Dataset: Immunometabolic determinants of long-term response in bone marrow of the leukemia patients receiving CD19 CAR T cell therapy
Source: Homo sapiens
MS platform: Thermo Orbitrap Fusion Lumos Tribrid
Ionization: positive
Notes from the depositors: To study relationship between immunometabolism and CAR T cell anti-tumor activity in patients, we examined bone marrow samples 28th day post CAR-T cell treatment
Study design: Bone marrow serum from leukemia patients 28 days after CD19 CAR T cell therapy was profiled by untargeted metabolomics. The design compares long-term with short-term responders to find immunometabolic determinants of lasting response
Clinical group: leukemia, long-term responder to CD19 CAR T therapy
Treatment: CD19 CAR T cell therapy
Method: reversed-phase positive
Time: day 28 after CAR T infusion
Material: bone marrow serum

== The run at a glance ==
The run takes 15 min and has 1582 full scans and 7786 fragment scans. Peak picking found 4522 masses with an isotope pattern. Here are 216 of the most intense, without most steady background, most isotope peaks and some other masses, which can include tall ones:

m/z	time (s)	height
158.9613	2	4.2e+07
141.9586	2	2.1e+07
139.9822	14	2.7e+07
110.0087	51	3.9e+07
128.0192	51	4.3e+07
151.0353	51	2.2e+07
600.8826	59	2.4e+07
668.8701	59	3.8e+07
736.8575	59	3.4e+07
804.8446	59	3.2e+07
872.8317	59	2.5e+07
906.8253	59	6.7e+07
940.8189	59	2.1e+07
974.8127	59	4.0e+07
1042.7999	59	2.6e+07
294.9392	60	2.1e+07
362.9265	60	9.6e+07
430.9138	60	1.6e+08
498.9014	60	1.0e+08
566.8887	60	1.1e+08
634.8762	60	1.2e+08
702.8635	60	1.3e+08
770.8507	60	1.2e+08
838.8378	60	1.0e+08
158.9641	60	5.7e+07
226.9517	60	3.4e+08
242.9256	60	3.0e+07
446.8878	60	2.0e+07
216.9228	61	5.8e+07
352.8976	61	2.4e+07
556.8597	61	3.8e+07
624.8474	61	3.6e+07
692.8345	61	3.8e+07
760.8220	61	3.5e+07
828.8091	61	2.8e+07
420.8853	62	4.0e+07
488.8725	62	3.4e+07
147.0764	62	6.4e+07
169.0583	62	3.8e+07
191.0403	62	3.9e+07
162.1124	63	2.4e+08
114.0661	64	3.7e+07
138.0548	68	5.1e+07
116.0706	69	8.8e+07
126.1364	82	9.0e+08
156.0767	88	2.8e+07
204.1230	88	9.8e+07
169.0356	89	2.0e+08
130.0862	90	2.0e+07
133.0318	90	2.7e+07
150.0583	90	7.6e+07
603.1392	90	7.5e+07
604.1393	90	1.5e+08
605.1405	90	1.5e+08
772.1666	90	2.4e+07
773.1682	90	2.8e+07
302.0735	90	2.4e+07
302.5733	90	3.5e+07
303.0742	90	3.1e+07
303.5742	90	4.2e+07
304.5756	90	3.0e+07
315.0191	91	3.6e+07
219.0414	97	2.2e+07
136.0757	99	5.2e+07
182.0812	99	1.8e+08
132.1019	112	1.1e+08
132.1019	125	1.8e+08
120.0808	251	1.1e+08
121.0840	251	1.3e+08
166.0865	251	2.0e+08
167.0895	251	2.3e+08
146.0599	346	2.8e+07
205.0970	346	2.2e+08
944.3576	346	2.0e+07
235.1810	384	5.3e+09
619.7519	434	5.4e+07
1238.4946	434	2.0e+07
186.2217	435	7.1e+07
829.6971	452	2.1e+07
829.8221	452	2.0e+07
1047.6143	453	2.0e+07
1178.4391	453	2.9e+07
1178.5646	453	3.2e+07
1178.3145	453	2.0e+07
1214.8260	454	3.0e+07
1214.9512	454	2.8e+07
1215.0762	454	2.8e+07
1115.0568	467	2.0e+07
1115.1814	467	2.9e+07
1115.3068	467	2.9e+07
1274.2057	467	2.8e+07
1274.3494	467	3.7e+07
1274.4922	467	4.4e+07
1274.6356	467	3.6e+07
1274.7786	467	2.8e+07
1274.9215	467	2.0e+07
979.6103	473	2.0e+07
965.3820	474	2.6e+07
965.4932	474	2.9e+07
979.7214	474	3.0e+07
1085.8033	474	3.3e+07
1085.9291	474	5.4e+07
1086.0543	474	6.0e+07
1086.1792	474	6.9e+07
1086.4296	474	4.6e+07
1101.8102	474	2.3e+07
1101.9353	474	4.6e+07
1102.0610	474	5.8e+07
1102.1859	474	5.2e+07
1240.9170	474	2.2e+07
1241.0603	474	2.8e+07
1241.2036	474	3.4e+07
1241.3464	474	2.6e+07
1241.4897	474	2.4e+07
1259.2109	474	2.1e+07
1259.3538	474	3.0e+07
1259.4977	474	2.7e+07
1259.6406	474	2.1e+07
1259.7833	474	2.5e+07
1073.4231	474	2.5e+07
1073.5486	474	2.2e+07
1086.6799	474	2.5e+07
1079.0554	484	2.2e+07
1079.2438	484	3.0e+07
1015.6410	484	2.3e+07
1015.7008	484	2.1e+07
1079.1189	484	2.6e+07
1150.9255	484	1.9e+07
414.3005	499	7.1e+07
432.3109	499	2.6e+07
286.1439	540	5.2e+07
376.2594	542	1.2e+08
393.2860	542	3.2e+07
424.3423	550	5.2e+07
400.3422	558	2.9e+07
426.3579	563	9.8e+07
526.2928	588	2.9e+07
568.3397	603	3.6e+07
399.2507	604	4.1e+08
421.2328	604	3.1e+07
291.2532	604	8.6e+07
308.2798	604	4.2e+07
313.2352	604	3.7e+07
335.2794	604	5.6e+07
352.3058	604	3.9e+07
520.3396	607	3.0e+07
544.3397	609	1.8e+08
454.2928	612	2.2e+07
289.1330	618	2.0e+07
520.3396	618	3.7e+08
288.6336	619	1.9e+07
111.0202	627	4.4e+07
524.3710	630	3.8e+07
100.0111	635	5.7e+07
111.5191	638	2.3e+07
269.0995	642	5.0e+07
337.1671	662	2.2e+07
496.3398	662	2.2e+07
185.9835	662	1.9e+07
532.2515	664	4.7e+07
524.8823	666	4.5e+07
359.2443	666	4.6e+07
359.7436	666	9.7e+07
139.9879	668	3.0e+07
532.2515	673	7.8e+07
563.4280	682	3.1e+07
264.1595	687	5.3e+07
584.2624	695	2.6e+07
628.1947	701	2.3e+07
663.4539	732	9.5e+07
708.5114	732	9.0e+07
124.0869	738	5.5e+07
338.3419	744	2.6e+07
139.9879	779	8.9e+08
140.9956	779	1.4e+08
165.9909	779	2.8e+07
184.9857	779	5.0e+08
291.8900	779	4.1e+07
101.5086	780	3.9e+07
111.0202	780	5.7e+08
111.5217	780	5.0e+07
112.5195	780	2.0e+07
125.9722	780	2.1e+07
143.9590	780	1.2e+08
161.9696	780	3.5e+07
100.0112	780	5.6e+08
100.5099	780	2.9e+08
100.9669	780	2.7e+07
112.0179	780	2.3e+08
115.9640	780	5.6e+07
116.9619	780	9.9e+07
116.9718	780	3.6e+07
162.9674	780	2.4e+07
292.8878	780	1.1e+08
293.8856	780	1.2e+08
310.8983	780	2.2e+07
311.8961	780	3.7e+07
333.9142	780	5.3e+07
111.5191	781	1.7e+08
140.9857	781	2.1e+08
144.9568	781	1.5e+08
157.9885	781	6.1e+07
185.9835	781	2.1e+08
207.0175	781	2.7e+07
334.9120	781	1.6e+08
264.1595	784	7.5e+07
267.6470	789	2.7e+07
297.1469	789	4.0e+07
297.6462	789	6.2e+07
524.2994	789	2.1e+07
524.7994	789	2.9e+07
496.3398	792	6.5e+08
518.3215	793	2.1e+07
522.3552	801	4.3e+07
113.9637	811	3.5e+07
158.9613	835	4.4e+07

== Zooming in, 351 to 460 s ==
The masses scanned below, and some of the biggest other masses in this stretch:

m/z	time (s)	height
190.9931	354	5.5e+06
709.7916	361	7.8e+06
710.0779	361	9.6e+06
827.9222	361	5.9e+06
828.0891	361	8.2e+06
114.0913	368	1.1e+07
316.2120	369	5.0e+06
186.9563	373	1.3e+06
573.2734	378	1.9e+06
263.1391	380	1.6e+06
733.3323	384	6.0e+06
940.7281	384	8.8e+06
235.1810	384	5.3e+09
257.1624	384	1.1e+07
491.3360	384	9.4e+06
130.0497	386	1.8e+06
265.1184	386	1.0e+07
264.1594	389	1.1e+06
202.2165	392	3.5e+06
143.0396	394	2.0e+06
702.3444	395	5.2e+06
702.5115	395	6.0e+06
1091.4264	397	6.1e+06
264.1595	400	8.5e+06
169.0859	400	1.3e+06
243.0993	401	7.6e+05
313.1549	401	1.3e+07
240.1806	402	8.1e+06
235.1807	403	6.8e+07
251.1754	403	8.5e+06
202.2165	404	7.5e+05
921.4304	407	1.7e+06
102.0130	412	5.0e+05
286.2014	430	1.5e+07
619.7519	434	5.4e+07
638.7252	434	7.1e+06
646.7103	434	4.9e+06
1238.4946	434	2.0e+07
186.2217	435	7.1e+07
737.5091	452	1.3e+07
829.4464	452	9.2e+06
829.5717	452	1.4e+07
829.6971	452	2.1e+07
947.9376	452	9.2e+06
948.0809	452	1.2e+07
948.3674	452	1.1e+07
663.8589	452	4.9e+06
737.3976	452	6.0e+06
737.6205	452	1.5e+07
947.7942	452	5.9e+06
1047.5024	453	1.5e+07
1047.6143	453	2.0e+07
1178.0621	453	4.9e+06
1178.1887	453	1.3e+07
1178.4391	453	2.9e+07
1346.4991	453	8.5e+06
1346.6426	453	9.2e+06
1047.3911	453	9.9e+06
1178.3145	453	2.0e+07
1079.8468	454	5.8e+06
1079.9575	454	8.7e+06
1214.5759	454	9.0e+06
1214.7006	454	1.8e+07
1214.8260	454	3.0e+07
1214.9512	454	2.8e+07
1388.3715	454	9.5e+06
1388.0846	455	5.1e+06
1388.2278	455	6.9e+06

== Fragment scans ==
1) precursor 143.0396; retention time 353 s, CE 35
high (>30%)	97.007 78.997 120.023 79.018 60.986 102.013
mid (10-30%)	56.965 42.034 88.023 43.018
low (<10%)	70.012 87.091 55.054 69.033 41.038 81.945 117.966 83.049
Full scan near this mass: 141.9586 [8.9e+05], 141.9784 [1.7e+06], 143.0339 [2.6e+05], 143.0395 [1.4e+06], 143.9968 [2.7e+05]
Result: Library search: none. No confident formula. Fragments with one fitting formula: 69.033 C4H5O+, 42.034 C2H4N+.

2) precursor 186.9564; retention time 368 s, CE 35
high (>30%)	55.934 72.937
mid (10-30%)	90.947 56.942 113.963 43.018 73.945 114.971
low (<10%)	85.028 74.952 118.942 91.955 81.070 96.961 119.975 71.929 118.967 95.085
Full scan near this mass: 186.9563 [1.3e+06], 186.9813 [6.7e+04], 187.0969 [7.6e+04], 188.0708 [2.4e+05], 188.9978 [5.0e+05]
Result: Reads as inorganic or metal-containing ion. (p = 0.80)

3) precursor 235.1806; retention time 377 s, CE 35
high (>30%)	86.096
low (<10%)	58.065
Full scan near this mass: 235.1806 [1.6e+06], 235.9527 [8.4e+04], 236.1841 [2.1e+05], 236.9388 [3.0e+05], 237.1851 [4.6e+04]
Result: Ion C14H23N2O+, likely [M+H]+ of C14H22N2O; structure open. (p = 0.99).
Annotated peaks:
- 58.065: C3H8N+
- 86.096: C5H12N+

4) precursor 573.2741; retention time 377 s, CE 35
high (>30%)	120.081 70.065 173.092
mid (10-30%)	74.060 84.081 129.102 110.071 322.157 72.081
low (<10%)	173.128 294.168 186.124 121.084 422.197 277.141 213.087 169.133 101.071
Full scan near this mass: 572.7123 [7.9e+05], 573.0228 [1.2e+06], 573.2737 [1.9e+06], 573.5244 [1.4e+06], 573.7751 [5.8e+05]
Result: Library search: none. Formula candidates: C29H41N4O6S+ 0.16. Fragments with one fitting formula: 173.128 C8H17N2O2+, 173.092 C7H13N2O3+, 169.133 C9H17N2O+, 129.102 C6H13N2O+, 120.081 C8H10N+, 110.071 C5H8N3+, 101.071 C4H9N2O+, 84.081 C5H10N+, 74.060 C3H8NO+, 72.081 C4H10N+, 70.065 C4H8N+. The spectrum may be mixed.

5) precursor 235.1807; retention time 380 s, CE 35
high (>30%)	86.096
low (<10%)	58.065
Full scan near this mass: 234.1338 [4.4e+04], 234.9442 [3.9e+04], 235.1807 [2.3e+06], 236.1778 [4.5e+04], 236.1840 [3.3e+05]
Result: Ion C14H23N2O+, likely [M+H]+ of C14H22N2O; structure open. (p = 0.99).
Annotated peaks:
- 58.065: C3H8N+
- 86.096: C5H12N+

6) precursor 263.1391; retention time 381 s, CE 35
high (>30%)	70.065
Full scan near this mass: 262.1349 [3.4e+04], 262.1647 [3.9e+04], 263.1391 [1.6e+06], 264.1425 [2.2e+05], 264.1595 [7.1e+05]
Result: Tentatively Prolylyphenylalanine, O=C(O)C(Cc1ccccc1)NC(=O)C1CCCN1 or a related isomer (C14H18N2O3, [M+H]+). (p = 0.58).
Annotated peaks:
- 70.065: C4H8N+

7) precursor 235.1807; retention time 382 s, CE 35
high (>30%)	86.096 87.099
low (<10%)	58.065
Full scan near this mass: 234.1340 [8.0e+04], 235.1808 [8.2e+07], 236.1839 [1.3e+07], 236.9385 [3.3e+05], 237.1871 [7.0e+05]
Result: Ion C14H23N2O+, likely [M+H]+ of C14H22N2O; structure open. (p = 0.99). Likely class: Benzene and substituted derivatives.
Annotated peaks:
- 58.065: C3H8N+
- 86.096: C5H12N+

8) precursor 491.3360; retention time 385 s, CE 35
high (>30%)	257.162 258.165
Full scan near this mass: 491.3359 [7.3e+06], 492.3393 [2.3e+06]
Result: Appears at about the same time as scan 3, and the two masses fit one molecule, C14H22N2O, as [M+H]+ there and [2M+Na]+ here. So this ion is probably C28H44N4NaO2+.
Annotated peaks:
- 257.162: C14H22N2NaO+

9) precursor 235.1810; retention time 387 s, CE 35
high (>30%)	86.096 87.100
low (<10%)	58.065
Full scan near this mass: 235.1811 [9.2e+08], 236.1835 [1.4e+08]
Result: Ion C14H23N2O+, likely [M+H]+ of C14H22N2O; structure open. (p = 0.99).
Annotated peaks:
- 58.065: C3H8N+
- 86.096: C5H12N+

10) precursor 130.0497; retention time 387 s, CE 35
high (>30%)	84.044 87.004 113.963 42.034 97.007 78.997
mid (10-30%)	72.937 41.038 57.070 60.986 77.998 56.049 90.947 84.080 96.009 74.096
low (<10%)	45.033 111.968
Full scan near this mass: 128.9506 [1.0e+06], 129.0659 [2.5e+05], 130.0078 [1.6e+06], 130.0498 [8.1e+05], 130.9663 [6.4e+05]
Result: Composition C5H8NO3+; not identified further. May be an in-source fragment. Much of the strong signal is not assigned to this ion. The spectrum may be mixed.

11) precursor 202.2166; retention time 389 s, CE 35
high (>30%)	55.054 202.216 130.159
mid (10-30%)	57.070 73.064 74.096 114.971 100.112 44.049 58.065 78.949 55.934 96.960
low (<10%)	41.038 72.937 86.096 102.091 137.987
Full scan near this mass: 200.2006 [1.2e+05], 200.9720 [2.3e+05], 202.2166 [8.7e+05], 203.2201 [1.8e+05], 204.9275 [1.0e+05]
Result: Composition C12H28NO+; not identified further. (p = 0.98).
Annotated peaks:
- 41.038: C3H5+
- 44.049: C2H6N+
- 55.054: C4H7+
- 57.070: C4H9+
- 58.065: C3H8N+
- 73.064: C4H9O+
- 74.096: C4H12N+
- 86.096: C5H12N+
- 100.112: C6H14N+
- 102.091: C5H12NO+
- 130.159: C8H20N+ loss of C4H8O
- 202.216: C12H28NO+ (precursor)

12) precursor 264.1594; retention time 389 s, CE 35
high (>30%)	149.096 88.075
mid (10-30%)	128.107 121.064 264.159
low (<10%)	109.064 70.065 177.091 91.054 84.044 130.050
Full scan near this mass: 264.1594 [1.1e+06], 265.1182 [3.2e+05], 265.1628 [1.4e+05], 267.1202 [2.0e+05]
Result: Composition C15H22NO3+; not identified further. (p = 1.00).
Annotated peaks:
- 70.065: C4H8N+
- 88.075: C4H10NO+
- 109.064: C7H9O+
- 121.064: C8H9O+
- 128.107: C7H14NO+
- 149.096: C10H13O+
- 177.091: C11H13O2+ loss of C4H9NO
- 264.159: C15H22NO3+ (precursor)

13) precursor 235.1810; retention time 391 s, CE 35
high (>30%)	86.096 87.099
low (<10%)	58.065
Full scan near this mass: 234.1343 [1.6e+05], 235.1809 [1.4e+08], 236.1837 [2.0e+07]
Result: Ion C14H23N2O+, likely [M+H]+ of C14H22N2O; structure open. (p = 0.99).
Annotated peaks:
- 58.065: C3H8N+
- 86.096: C5H12N+

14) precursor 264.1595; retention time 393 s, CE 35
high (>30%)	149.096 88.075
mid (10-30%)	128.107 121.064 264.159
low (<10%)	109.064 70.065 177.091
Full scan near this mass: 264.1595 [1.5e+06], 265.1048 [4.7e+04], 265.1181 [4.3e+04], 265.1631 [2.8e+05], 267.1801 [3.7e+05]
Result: Composition C15H22NO3+; not identified further. (p = 1.00).
Annotated peaks:
- 70.065: C4H8N+
- 88.075: C4H10NO+
- 109.064: C7H9O+
- 121.064: C8H9O+
- 128.107: C7H14NO+
- 149.096: C10H13O+
- 264.159: C15H22NO3+ (precursor)

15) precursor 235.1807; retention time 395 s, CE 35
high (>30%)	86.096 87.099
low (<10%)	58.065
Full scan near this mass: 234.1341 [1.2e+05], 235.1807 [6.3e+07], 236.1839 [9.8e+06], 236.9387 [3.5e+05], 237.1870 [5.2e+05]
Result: Ion C14H23N2O+, likely [M+H]+ of C14H22N2O; structure open. (p = 0.99). Likely class: Benzene and substituted derivatives.
Annotated peaks:
- 58.065: C3H8N+
- 86.096: C5H12N+

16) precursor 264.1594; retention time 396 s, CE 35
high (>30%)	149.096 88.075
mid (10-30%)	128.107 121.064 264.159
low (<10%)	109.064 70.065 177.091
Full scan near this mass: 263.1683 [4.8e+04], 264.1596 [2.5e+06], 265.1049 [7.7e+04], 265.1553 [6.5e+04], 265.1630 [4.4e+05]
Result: Composition C15H22NO3+; not identified further. (p = 1.00).
Annotated peaks:
- 70.065: C4H8N+
- 88.075: C4H10NO+
- 109.064: C7H9O+
- 121.064: C8H9O+
- 128.107: C7H14NO+
- 149.096: C10H13O+
- 264.159: C15H22NO3+ (precursor)

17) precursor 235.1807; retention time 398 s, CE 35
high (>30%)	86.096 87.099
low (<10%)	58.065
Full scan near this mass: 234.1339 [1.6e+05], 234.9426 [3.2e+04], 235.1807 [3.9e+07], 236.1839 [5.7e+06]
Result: Ion C14H23N2O+, likely [M+H]+ of C14H22N2O; structure open. (p = 0.99).
Annotated peaks:
- 58.065: C3H8N+
- 86.096: C5H12N+

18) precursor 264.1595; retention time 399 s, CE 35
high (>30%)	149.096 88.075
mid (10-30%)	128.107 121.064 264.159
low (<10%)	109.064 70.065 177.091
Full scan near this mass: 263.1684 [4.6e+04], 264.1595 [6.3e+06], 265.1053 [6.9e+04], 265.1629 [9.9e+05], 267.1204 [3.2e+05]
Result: Composition C15H22NO3+; not identified further. (p = 1.00).
Annotated peaks:
- 70.065: C4H8N+
- 88.075: C4H10NO+
- 109.064: C7H9O+
- 121.064: C8H9O+
- 128.107: C7H14NO+
- 149.096: C10H13O+
- 177.091: C11H13O2+ loss of C4H9NO
- 264.159: C15H22NO3+ (precursor)

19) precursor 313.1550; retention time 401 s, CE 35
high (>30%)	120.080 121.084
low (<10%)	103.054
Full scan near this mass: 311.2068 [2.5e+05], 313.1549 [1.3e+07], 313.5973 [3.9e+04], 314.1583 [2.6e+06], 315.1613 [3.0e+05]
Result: [M+H]+ of C18H20N2O3: Phe-Phe, NC(Cc1ccccc1)C(=O)NC(Cc1ccccc1)C(=O)O, or an isomer much like it. (p = 0.93).
Structure candidates for C18H20N2O3 [M+H]+, most likely first:
- 0.45 Phe-Phe, NC(Cc1ccccc1)C(=O)NC(Cc1ccccc1)C(=O)O
- 0.55 other
Annotated peaks:
- 120.080: C8H10N+

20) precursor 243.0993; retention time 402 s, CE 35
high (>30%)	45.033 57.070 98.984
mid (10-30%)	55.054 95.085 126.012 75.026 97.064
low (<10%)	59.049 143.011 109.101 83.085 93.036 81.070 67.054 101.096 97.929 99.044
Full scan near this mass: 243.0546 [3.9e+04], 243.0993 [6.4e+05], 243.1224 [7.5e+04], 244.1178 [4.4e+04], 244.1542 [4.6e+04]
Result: Ion C8H20O6P+, likely [M+H]+ of C8H19O6P; structure open. (p = 0.73).
Structure candidates for C8H19O6P [M+H]+, most likely first:
- 0.29 2-butoxyethyl 2-hydroxyethyl hydrogen phosphate, CCCCOCCOP(=O)(O)OCCO
- 0.23 2-(2-butoxyethoxy)ethyl dihydrogen phosphate, CCCCOCCOCCOP(=O)(O)O
- 0.04 butyl 2-(2-hydroxyethoxy)ethyl hydrogen phosphate, CCCCOP(=O)(O)OCCOCCO
- 0.44 other
Annotated peaks:
- 45.033: C2H5O+
- 55.054: C4H7+
- 57.070: C4H9+
- 59.049: C3H7O+
- 67.054: C5H7+
- 81.070: C6H9+
- 83.085: C6H11+
- 95.085: C7H11+
- 97.064: C6H9O+
- 98.984: H4O4P+
- 99.044: C5H7O2+
- 101.096: C6H13O+
- 109.101: C8H13+
- 143.011: C2H8O5P+

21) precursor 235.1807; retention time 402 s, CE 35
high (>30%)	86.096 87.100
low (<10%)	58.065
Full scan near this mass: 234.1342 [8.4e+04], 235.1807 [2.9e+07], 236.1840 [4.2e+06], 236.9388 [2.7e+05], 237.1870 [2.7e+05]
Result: Ion C14H23N2O+, likely [M+H]+ of C14H22N2O; structure open. (p = 0.99).
Annotated peaks:
- 58.065: C3H8N+
- 86.096: C5H12N+

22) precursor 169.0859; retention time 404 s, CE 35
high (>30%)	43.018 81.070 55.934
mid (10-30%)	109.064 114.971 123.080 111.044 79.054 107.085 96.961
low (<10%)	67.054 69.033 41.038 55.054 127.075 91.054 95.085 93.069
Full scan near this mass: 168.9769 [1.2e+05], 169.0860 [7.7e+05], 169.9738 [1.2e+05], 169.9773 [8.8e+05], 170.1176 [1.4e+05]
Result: Composition C9H13O3+; not identified further. (p = 0.98).
Structure candidates for C9H12O3 [M+H]+, most likely first:
- 0.18 3-methyl-2-(3-oxobutyl)-2H-furan-5-one, CC(=O)CCC1OC(=O)C=C1C
- 0.06 CC(=O)CCC1=C(C)COC1=O (in silico)
- 0.05 3,5-dimethyl-5-(2-oxopropyl)furan-2-one, CC(=O)CC1(C)C=C(C)C(=O)O1
- 0.71 other
Annotated peaks:
- 41.038: C3H5+
- 43.018: C2H3O+
- 55.054: C4H7+
- 67.054: C5H7+
- 69.033: C4H5O+
- 79.054: C6H7+ loss of C3H6O3
- 81.070: C6H9+ loss of C3H4O3
- 91.054: C7H7+ loss of C2H6O3
- 93.069: C7H9+ loss of C2H4O3
- 95.085: C7H11+ loss of C2H2O3
- 107.085: C8H11+ loss of CH2O3
- 109.064: C7H9O+ loss of C2H4O2
- 111.044: C6H7O2+ loss of C3H6O
- 123.080: C8H11O+ loss of CH2O2
- 127.075: C7H11O2+ loss of C2H2O

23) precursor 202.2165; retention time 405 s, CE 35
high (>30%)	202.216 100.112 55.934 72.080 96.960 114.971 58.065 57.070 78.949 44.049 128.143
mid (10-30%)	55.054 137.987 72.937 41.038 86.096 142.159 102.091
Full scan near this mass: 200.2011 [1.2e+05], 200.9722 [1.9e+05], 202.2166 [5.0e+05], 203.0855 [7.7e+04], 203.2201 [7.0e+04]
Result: Composition C12H28NO+; not identified further. (p = 0.97).
Annotated peaks:
- 41.038: C3H5+
- 44.049: C2H6N+
- 55.054: C4H7+
- 57.070: C4H9+
- 58.065: C3H8N+
- 72.080: C4H10N+
- 86.096: C5H12N+
- 100.112: C6H14N+
- 102.091: C5H12NO+
- 128.143: C8H18N+ loss of C4H10O
- 142.159: C9H20N+ loss of C3H8O
- 202.216: C12H28NO+ (precursor)

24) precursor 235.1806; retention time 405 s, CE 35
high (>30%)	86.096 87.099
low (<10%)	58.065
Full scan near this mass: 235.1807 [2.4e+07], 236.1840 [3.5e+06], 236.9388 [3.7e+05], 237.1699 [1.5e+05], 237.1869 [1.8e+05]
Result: Ion C14H23N2O+, likely [M+H]+ of C14H22N2O; structure open. (p = 0.99). Likely class: Benzene and substituted derivatives.
Annotated peaks:
- 58.065: C3H8N+
- 86.096: C5H12N+

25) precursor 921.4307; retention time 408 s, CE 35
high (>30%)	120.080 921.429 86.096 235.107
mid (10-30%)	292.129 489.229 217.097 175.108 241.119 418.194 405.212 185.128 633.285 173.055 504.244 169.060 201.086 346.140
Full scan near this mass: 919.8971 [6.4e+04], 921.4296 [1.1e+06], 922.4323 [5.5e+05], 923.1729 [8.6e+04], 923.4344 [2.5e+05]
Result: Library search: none. No confident formula. Fragments with one fitting formula: 173.055 C6H9N2O4+, 169.060 C7H9N2O3+, 120.080 C8H10N+, 86.096 C5H12N+.

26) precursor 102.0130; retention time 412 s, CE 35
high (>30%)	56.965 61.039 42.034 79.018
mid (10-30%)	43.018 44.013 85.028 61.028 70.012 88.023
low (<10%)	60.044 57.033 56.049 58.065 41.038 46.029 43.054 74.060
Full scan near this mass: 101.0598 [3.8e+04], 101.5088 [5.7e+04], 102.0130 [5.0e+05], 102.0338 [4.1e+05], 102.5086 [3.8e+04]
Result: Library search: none. No confident formula. Fragments with one fitting formula: 57.033 C3H5O+, 43.018 C2H3O+, 42.034 C2H4N+, 41.038 C3H5+. The spectrum may be mixed.

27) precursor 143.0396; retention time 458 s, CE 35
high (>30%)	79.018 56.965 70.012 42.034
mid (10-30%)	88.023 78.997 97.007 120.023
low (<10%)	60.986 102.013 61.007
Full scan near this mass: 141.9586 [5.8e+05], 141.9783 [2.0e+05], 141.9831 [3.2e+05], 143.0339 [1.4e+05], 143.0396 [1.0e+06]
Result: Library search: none. No confident formula. Fragments with one fitting formula: 42.034 C2H4N+.

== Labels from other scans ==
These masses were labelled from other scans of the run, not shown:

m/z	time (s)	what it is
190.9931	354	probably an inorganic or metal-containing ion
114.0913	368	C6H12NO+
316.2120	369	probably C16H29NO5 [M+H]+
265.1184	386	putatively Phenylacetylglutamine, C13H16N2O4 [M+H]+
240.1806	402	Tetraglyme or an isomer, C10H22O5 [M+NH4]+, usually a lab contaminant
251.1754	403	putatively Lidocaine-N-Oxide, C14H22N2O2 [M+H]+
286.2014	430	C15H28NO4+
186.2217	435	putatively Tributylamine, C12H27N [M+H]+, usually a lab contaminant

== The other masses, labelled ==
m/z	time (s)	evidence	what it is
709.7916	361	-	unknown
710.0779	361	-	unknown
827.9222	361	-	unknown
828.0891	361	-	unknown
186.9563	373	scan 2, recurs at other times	probably an inorganic or metal-containing ion (perhaps background, or a peak's tail)
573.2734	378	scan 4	unknown
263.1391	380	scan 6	tentatively Prolylyphenylalanine or an isomer, C14H18N2O3 [M+H]+
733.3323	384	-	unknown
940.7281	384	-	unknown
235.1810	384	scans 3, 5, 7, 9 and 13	probably C14H22N2O [M+H]+
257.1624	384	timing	probably [M+Na]+ of the molecule that gives 235.1810 (C14H22N2O)
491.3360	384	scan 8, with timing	probably [2M+Na]+ of the molecule that gives 235.1810 (C14H22N2O)
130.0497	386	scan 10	probably C5H8NO3+ (the spectrum may be mixed)
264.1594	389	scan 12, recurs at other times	C15H22NO3+ (perhaps background, or a peak's tail)
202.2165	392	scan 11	C12H28NO+
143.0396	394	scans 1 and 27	unknown
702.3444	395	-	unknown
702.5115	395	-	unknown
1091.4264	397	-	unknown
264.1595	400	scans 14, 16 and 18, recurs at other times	C15H22NO3+ (perhaps background, or a peak's tail)
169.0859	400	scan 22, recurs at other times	C9H13O3+ (perhaps background, or a peak's tail)
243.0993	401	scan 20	probably C8H19O6P [M+H]+
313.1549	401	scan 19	Phe-Phe or an isomer, C18H20N2O3 [M+H]+
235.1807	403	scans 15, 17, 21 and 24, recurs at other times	probably C14H22N2O [M+H]+ (perhaps background, or a peak's tail)
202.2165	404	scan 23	C12H28NO+
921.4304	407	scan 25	unknown
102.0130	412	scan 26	unknown
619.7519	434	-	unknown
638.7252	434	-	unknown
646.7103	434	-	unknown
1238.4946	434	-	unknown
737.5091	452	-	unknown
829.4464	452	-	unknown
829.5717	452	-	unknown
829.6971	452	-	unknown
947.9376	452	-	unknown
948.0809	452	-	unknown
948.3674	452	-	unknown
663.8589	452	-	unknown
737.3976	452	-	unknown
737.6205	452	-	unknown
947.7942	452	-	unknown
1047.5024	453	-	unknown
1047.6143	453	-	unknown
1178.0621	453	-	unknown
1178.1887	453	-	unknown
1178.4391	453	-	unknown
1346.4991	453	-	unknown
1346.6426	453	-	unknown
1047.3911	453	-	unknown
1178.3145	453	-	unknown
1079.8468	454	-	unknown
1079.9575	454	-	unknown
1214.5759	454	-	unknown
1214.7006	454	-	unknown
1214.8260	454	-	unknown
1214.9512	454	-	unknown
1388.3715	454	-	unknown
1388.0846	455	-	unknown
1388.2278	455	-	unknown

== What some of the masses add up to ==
- At 384 s, 3 masses probably come from one molecule, C14H22N2O: 235.1810 [M+H]+, 257.1624 [M+Na]+ and 491.3360 [2M+Na]+.